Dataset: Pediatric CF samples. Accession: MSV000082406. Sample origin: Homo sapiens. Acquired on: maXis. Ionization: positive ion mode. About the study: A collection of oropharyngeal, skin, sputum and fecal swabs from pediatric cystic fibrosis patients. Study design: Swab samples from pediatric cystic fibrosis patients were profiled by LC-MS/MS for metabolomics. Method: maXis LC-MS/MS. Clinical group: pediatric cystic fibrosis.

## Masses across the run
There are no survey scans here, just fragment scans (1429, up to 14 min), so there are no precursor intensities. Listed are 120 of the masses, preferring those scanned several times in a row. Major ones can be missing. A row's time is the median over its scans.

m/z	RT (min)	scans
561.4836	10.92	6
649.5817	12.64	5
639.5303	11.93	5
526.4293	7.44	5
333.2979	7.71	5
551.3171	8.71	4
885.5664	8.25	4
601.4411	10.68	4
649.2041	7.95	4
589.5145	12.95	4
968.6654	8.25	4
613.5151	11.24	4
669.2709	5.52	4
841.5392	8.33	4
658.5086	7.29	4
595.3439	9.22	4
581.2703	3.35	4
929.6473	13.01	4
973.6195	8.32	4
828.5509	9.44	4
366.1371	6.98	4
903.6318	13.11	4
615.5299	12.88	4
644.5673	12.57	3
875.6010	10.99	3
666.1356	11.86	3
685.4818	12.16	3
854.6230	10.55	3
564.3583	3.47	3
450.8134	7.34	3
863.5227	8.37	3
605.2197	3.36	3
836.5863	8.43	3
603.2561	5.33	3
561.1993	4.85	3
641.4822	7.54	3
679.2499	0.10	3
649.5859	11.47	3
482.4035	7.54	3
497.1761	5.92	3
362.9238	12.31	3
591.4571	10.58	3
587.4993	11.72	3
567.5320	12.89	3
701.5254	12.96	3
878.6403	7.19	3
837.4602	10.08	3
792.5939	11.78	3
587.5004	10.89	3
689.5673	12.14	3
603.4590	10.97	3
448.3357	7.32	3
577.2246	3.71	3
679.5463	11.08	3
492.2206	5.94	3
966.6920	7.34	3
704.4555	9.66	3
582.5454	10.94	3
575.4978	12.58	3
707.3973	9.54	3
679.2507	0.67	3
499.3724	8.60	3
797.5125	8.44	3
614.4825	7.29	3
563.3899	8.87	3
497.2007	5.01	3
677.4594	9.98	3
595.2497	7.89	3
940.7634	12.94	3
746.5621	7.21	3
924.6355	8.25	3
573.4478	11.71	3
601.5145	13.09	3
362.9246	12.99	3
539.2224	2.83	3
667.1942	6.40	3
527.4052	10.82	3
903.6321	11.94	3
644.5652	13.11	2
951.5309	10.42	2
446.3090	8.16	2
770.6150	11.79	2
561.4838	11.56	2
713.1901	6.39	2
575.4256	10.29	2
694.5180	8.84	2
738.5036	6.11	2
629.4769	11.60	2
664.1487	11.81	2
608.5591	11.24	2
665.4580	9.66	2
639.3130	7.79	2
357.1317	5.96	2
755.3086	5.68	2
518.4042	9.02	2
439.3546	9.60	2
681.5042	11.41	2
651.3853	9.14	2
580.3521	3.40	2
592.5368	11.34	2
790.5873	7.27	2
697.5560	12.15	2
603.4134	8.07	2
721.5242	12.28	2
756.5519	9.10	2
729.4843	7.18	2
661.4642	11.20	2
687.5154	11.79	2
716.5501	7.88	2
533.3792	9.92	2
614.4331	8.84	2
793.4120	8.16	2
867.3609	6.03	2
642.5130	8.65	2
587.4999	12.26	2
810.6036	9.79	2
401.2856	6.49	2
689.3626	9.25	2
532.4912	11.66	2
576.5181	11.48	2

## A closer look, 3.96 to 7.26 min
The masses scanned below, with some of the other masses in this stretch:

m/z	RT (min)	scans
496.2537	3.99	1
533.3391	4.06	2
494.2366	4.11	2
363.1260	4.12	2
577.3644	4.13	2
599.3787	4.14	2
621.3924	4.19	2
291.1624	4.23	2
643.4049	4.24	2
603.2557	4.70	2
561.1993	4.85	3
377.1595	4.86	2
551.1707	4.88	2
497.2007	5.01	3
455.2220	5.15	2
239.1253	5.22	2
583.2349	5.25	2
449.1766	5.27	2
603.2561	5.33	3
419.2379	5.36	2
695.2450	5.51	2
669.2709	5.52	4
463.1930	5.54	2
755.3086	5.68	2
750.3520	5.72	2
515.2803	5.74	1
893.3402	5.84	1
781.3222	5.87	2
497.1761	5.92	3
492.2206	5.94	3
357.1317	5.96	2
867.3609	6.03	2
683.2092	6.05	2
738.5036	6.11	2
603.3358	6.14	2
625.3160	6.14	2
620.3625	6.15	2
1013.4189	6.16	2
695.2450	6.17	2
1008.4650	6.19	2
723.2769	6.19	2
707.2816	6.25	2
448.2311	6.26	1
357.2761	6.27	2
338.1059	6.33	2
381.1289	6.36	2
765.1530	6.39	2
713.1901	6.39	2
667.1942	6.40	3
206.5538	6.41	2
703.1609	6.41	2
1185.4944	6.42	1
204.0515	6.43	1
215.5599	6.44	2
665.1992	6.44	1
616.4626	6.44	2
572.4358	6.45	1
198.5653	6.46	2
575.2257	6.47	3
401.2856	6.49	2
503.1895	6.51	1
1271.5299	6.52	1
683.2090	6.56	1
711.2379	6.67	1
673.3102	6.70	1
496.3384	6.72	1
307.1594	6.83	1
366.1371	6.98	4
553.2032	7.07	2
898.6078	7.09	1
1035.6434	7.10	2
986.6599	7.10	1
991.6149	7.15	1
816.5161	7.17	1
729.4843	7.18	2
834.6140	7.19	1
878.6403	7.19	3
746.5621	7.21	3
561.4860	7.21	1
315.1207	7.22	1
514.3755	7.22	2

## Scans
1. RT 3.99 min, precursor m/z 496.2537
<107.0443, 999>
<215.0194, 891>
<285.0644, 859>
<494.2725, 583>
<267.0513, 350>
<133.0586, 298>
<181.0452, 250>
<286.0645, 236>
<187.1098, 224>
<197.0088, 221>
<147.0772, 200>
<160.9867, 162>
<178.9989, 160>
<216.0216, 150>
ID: Ion formula probably C25H38NO9+. A better scan would help confirm this. Some main peaks are unassigned, so the spectrum may be mixed.

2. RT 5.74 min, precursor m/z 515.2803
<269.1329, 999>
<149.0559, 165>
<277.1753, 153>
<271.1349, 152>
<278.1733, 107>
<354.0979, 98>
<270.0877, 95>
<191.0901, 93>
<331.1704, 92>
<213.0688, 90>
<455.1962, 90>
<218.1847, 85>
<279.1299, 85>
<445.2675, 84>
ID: Unknown.

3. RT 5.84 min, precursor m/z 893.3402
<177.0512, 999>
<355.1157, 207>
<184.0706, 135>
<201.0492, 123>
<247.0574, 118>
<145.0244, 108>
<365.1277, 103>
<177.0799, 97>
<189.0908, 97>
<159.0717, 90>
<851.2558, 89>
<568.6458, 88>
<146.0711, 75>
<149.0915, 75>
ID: Ion formula probably C50H53O15+. A better scan would help confirm this. Some main peaks are unassigned, so the spectrum may be mixed.

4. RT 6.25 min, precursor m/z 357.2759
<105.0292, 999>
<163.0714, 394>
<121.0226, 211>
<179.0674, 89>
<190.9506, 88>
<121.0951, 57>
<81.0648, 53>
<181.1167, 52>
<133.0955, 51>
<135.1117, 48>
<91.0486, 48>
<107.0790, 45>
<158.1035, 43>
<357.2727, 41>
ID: Ion formula probably C24H37O2+. A better scan would help confirm this. Some main peaks are unassigned, so the spectrum may be mixed.

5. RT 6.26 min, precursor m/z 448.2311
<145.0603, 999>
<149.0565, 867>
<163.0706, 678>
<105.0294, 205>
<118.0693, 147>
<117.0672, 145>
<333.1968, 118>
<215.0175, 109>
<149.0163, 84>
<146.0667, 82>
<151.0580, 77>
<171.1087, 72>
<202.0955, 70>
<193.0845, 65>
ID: Ion formula probably C24H34NO7+. A better scan would help confirm this. Some main peaks are unassigned, so the spectrum may be mixed.

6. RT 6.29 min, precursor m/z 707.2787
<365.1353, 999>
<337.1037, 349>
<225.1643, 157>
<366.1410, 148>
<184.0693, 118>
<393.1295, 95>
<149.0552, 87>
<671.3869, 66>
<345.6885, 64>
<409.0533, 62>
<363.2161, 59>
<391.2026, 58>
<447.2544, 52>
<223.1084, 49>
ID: Ion formula probably C40H44NaO10+. A better scan would help confirm this. (p = 0.80).
Peak formulas, by exact mass:
m/z 393.1295 C21H22NaO6+
m/z 365.1353 C20H22NaO5+
m/z 363.2161 C21H31O5+
m/z 337.1037 C18H18NaO5+
m/z 225.1643 C17H21+
m/z 223.1084 C14H16NaO+

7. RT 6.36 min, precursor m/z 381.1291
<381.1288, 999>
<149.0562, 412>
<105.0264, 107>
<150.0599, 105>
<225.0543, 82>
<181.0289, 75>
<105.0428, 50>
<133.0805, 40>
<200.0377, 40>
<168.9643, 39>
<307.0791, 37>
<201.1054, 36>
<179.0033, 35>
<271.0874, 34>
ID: Ion formula probably C20H22NaO6+. (p = 0.57).
Peak formulas, by exact mass:
m/z 381.1288 C20H22NaO6+ (precursor)
m/z 225.0543 C14H9O3+
m/z 149.0562 C7H10NaO2+

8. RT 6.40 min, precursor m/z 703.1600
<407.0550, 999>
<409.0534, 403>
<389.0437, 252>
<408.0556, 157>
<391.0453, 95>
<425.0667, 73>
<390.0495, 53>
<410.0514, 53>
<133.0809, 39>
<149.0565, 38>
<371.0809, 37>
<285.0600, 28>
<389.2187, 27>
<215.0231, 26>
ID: Candidate ion formulas, none certain: C28H35N2O17S+, score 0.10.

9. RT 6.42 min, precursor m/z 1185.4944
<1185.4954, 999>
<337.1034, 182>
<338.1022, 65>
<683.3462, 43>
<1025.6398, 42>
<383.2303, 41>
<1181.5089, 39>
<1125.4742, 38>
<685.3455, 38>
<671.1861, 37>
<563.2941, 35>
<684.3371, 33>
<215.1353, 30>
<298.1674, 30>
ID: Losses from the precursor: C2H4O2 to 1125.4742.

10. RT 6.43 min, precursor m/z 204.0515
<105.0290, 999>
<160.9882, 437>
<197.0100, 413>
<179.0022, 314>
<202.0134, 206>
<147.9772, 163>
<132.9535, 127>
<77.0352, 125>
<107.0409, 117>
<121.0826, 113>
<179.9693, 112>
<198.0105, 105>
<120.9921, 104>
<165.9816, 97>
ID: Reads as calcium adduct ion (CaC4H15NO4Na+). (p = 0.52)

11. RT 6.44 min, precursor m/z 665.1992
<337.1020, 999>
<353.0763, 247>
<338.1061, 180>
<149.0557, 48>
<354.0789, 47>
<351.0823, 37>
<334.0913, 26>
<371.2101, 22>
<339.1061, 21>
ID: Candidate ion formulas, none certain: C24H38N2NaO18+, score 0.26.

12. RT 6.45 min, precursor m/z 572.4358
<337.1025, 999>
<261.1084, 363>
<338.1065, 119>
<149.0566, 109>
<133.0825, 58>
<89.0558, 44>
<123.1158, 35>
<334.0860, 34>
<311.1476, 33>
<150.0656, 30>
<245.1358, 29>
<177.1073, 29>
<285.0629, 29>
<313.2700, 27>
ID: Ion formula probably C28H62NO10+. The call may need more than this one scan. Some main peaks are unassigned, so the spectrum may be mixed.

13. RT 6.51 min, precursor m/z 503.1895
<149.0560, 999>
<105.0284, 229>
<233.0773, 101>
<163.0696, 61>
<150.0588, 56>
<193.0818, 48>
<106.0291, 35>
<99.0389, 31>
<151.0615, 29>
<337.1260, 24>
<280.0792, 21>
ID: Composition C26H31O10+; not identified further. A better scan would help confirm this. Some main peaks are unassigned, so the spectrum may be mixed.

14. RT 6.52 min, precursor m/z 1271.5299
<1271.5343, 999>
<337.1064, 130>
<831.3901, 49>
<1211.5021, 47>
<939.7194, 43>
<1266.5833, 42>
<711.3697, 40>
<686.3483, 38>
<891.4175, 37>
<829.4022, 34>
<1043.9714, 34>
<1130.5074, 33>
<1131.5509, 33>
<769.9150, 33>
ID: Losses from the precursor: C2H8NO4P to 1130.5074.

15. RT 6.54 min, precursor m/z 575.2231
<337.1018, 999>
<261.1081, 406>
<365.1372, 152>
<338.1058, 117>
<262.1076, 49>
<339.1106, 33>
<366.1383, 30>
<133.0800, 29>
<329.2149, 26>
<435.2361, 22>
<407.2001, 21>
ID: Ion formula probably C31H36NaO9+.

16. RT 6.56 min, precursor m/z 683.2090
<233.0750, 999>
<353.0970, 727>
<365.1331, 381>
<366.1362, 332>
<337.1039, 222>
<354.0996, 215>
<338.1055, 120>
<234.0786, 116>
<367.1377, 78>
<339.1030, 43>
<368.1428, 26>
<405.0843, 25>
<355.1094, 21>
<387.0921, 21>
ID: Ion formula probably C36H36NaO12+. This ion alone may not settle the call. (p = 0.55).
Peak formulas, by exact mass:
m/z 353.0970 C18H18NaO6+
m/z 339.1030 C14H20NaO8+
m/z 337.1039 C18H18NaO5+

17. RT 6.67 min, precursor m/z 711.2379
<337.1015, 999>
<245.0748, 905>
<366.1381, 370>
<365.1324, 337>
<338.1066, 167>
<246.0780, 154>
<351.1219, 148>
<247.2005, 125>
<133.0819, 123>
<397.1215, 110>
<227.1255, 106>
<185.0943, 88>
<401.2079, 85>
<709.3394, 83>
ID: Ion formula probably C38H40NaO12+. A better scan would help confirm this. (p = 0.76).
Peak formulas, by exact mass:
m/z 365.1324 C29H17+
m/z 351.1219 C21H19O5+
m/z 227.1255 C10H20NaO4+

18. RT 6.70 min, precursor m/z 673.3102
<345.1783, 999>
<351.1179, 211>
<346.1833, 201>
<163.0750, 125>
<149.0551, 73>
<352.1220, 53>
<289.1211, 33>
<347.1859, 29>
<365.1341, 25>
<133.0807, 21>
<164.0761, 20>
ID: Candidate ion formulas, none certain: C38H45N2O9+, score 0.08.

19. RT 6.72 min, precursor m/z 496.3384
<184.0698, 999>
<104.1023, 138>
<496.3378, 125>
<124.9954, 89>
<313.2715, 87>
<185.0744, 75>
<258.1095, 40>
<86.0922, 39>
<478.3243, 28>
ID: Composition C24H51NO7P+; not identified further. A better scan would help confirm this.

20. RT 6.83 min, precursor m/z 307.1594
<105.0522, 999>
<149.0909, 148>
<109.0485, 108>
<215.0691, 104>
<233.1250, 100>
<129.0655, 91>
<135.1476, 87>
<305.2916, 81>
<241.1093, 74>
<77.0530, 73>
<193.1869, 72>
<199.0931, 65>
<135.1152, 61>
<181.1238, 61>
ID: Low-mass fragments fit 149.0909 C5H13N2O3+, 129.0655 C5H9N2O2+.

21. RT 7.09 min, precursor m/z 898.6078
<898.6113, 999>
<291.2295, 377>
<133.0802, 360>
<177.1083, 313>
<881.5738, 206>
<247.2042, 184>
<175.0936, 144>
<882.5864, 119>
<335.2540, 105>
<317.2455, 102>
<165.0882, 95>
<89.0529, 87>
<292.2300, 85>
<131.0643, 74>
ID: Ion formula probably C45H88NO16+. A better scan would help confirm this.

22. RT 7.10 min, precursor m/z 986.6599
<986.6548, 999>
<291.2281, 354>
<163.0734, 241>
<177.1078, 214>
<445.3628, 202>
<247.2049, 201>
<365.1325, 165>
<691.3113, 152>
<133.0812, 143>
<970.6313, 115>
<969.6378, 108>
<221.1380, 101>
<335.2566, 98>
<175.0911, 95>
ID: Ion formula probably C49H96NO18+. A better scan would help confirm this.

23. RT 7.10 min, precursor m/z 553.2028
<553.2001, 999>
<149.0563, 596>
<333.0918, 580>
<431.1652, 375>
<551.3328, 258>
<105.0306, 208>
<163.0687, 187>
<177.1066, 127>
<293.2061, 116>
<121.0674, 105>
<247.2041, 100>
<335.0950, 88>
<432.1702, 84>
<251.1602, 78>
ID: Ion formula probably C28H34NaO10+. (p = 0.79).
Peak formulas, by exact mass:
m/z 553.2001 C28H34NaO10+ (precursor)
m/z 431.1652 C21H28NaO8+
m/z 333.0918 C15H18NaO7+
m/z 251.1602 C13H24NaO3+
m/z 247.2041 C17H27O+
m/z 149.0563 C7H10NaO2+
m/z 105.0306 C5H6NaO+

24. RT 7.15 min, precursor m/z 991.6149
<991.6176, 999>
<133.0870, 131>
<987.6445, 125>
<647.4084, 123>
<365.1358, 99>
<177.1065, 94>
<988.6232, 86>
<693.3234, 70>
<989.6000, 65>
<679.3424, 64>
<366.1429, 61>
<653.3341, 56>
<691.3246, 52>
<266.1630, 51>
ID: Ion formula probably C49H92NaO18+. This ion alone may not settle the call.

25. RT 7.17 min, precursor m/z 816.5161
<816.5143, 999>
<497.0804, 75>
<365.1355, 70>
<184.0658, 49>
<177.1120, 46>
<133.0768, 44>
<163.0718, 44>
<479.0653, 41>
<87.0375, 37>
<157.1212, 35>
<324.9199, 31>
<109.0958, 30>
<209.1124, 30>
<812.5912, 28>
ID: Ion formula probably C46H75NO9P+. A better scan would help confirm this.

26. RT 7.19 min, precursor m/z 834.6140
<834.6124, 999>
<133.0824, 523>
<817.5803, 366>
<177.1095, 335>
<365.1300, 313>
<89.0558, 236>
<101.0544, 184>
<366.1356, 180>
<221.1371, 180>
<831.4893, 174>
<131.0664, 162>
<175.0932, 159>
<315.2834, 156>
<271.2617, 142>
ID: Ion formula probably C41H88NO15+. A better scan would help confirm this.

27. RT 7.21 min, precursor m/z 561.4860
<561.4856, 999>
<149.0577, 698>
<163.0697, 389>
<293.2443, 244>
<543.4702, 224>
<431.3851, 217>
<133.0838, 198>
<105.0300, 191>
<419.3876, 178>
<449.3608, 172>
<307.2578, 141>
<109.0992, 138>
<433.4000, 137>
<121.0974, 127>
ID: Composition C36H65O4+; not identified further. A better scan would help confirm this. Some main peaks are unassigned, so the spectrum may be mixed.

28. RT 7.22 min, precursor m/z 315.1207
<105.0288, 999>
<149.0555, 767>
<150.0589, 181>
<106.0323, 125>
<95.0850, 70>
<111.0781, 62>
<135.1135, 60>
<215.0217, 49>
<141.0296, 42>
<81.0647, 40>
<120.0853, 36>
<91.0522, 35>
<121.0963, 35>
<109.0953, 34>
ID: Composition C18H19O5+; not identified further. A better scan would help confirm this. Some main peaks are unassigned, so the spectrum may be mixed.

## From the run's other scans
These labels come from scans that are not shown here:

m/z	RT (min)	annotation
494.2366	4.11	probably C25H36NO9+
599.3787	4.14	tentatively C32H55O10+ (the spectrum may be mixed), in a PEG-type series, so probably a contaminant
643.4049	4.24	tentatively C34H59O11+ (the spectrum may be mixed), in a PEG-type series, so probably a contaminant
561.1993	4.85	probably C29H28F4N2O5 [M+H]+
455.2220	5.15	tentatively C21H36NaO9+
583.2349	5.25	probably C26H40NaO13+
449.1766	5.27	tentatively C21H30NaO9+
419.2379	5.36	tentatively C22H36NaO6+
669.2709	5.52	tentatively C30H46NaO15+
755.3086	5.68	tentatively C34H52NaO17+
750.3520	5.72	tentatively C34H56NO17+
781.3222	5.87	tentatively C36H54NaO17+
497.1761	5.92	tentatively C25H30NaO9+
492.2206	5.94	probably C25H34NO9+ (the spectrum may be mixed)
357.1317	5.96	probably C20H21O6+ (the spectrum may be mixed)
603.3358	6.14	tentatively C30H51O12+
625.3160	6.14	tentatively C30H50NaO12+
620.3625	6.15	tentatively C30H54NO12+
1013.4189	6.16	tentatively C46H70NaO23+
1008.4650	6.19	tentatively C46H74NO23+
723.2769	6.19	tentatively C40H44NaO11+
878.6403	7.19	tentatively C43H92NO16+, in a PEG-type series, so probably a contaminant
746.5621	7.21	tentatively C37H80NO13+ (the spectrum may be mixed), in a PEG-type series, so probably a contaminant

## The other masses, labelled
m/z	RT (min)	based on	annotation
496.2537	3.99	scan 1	tentatively C25H38NO9+ (the spectrum may be mixed)
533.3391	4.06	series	likely an ethoxylated polymer, one of a series with steps of C2H4O
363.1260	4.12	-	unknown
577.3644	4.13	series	likely an ethoxylated polymer, one of a series with steps of C2H4O
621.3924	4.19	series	likely an ethoxylated polymer, one of a series with steps of C2H4O
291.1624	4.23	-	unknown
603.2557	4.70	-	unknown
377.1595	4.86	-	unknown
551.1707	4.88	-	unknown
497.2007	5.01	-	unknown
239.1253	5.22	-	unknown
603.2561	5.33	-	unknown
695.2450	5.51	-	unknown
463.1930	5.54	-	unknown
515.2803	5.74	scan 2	unknown
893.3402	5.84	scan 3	tentatively C50H53O15+ (the spectrum may be mixed)
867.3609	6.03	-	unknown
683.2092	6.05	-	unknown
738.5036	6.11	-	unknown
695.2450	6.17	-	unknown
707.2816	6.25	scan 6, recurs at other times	tentatively C40H44NaO10+ (perhaps background, or a peak's tail)
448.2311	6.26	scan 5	tentatively C24H34NO7+ (the spectrum may be mixed)
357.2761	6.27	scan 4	tentatively C24H37O2+ (the spectrum may be mixed)
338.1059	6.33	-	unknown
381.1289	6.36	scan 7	tentatively C20H22NaO6+
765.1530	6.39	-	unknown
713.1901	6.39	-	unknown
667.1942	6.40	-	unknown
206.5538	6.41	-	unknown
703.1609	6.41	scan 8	unknown
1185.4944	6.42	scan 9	unknown
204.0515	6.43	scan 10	probably a calcium adduct ion
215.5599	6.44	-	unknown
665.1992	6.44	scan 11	unknown
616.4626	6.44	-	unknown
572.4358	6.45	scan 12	tentatively C28H62NO10+ (the spectrum may be mixed)
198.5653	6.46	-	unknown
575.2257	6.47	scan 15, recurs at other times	tentatively C31H36NaO9+ (perhaps background, or a peak's tail)
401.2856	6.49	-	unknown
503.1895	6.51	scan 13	probably C26H31O10+ (the spectrum may be mixed)
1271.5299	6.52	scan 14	unknown
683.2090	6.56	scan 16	tentatively C36H36NaO12+
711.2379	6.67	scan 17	tentatively C38H40NaO12+
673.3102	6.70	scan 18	unknown
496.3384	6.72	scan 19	probably C24H51NO7P+
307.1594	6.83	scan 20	unknown
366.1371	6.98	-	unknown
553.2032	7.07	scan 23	tentatively C28H34NaO10+
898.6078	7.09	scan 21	tentatively C45H88NO16+
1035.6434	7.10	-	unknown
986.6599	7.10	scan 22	tentatively C49H96NO18+
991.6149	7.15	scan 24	tentatively C49H92NaO18+
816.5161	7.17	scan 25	tentatively C46H75NO9P+
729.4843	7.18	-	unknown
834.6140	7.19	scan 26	tentatively C41H88NO15+, in a PEG-type series, so probably a contaminant
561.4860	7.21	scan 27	probably C36H65O4+ (the spectrum may be mixed)
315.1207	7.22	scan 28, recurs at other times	probably C18H19O5+ (the spectrum may be mixed) (perhaps background, or a peak's tail)
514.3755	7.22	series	likely an ethoxylated polymer, one of a series with steps of C2H4O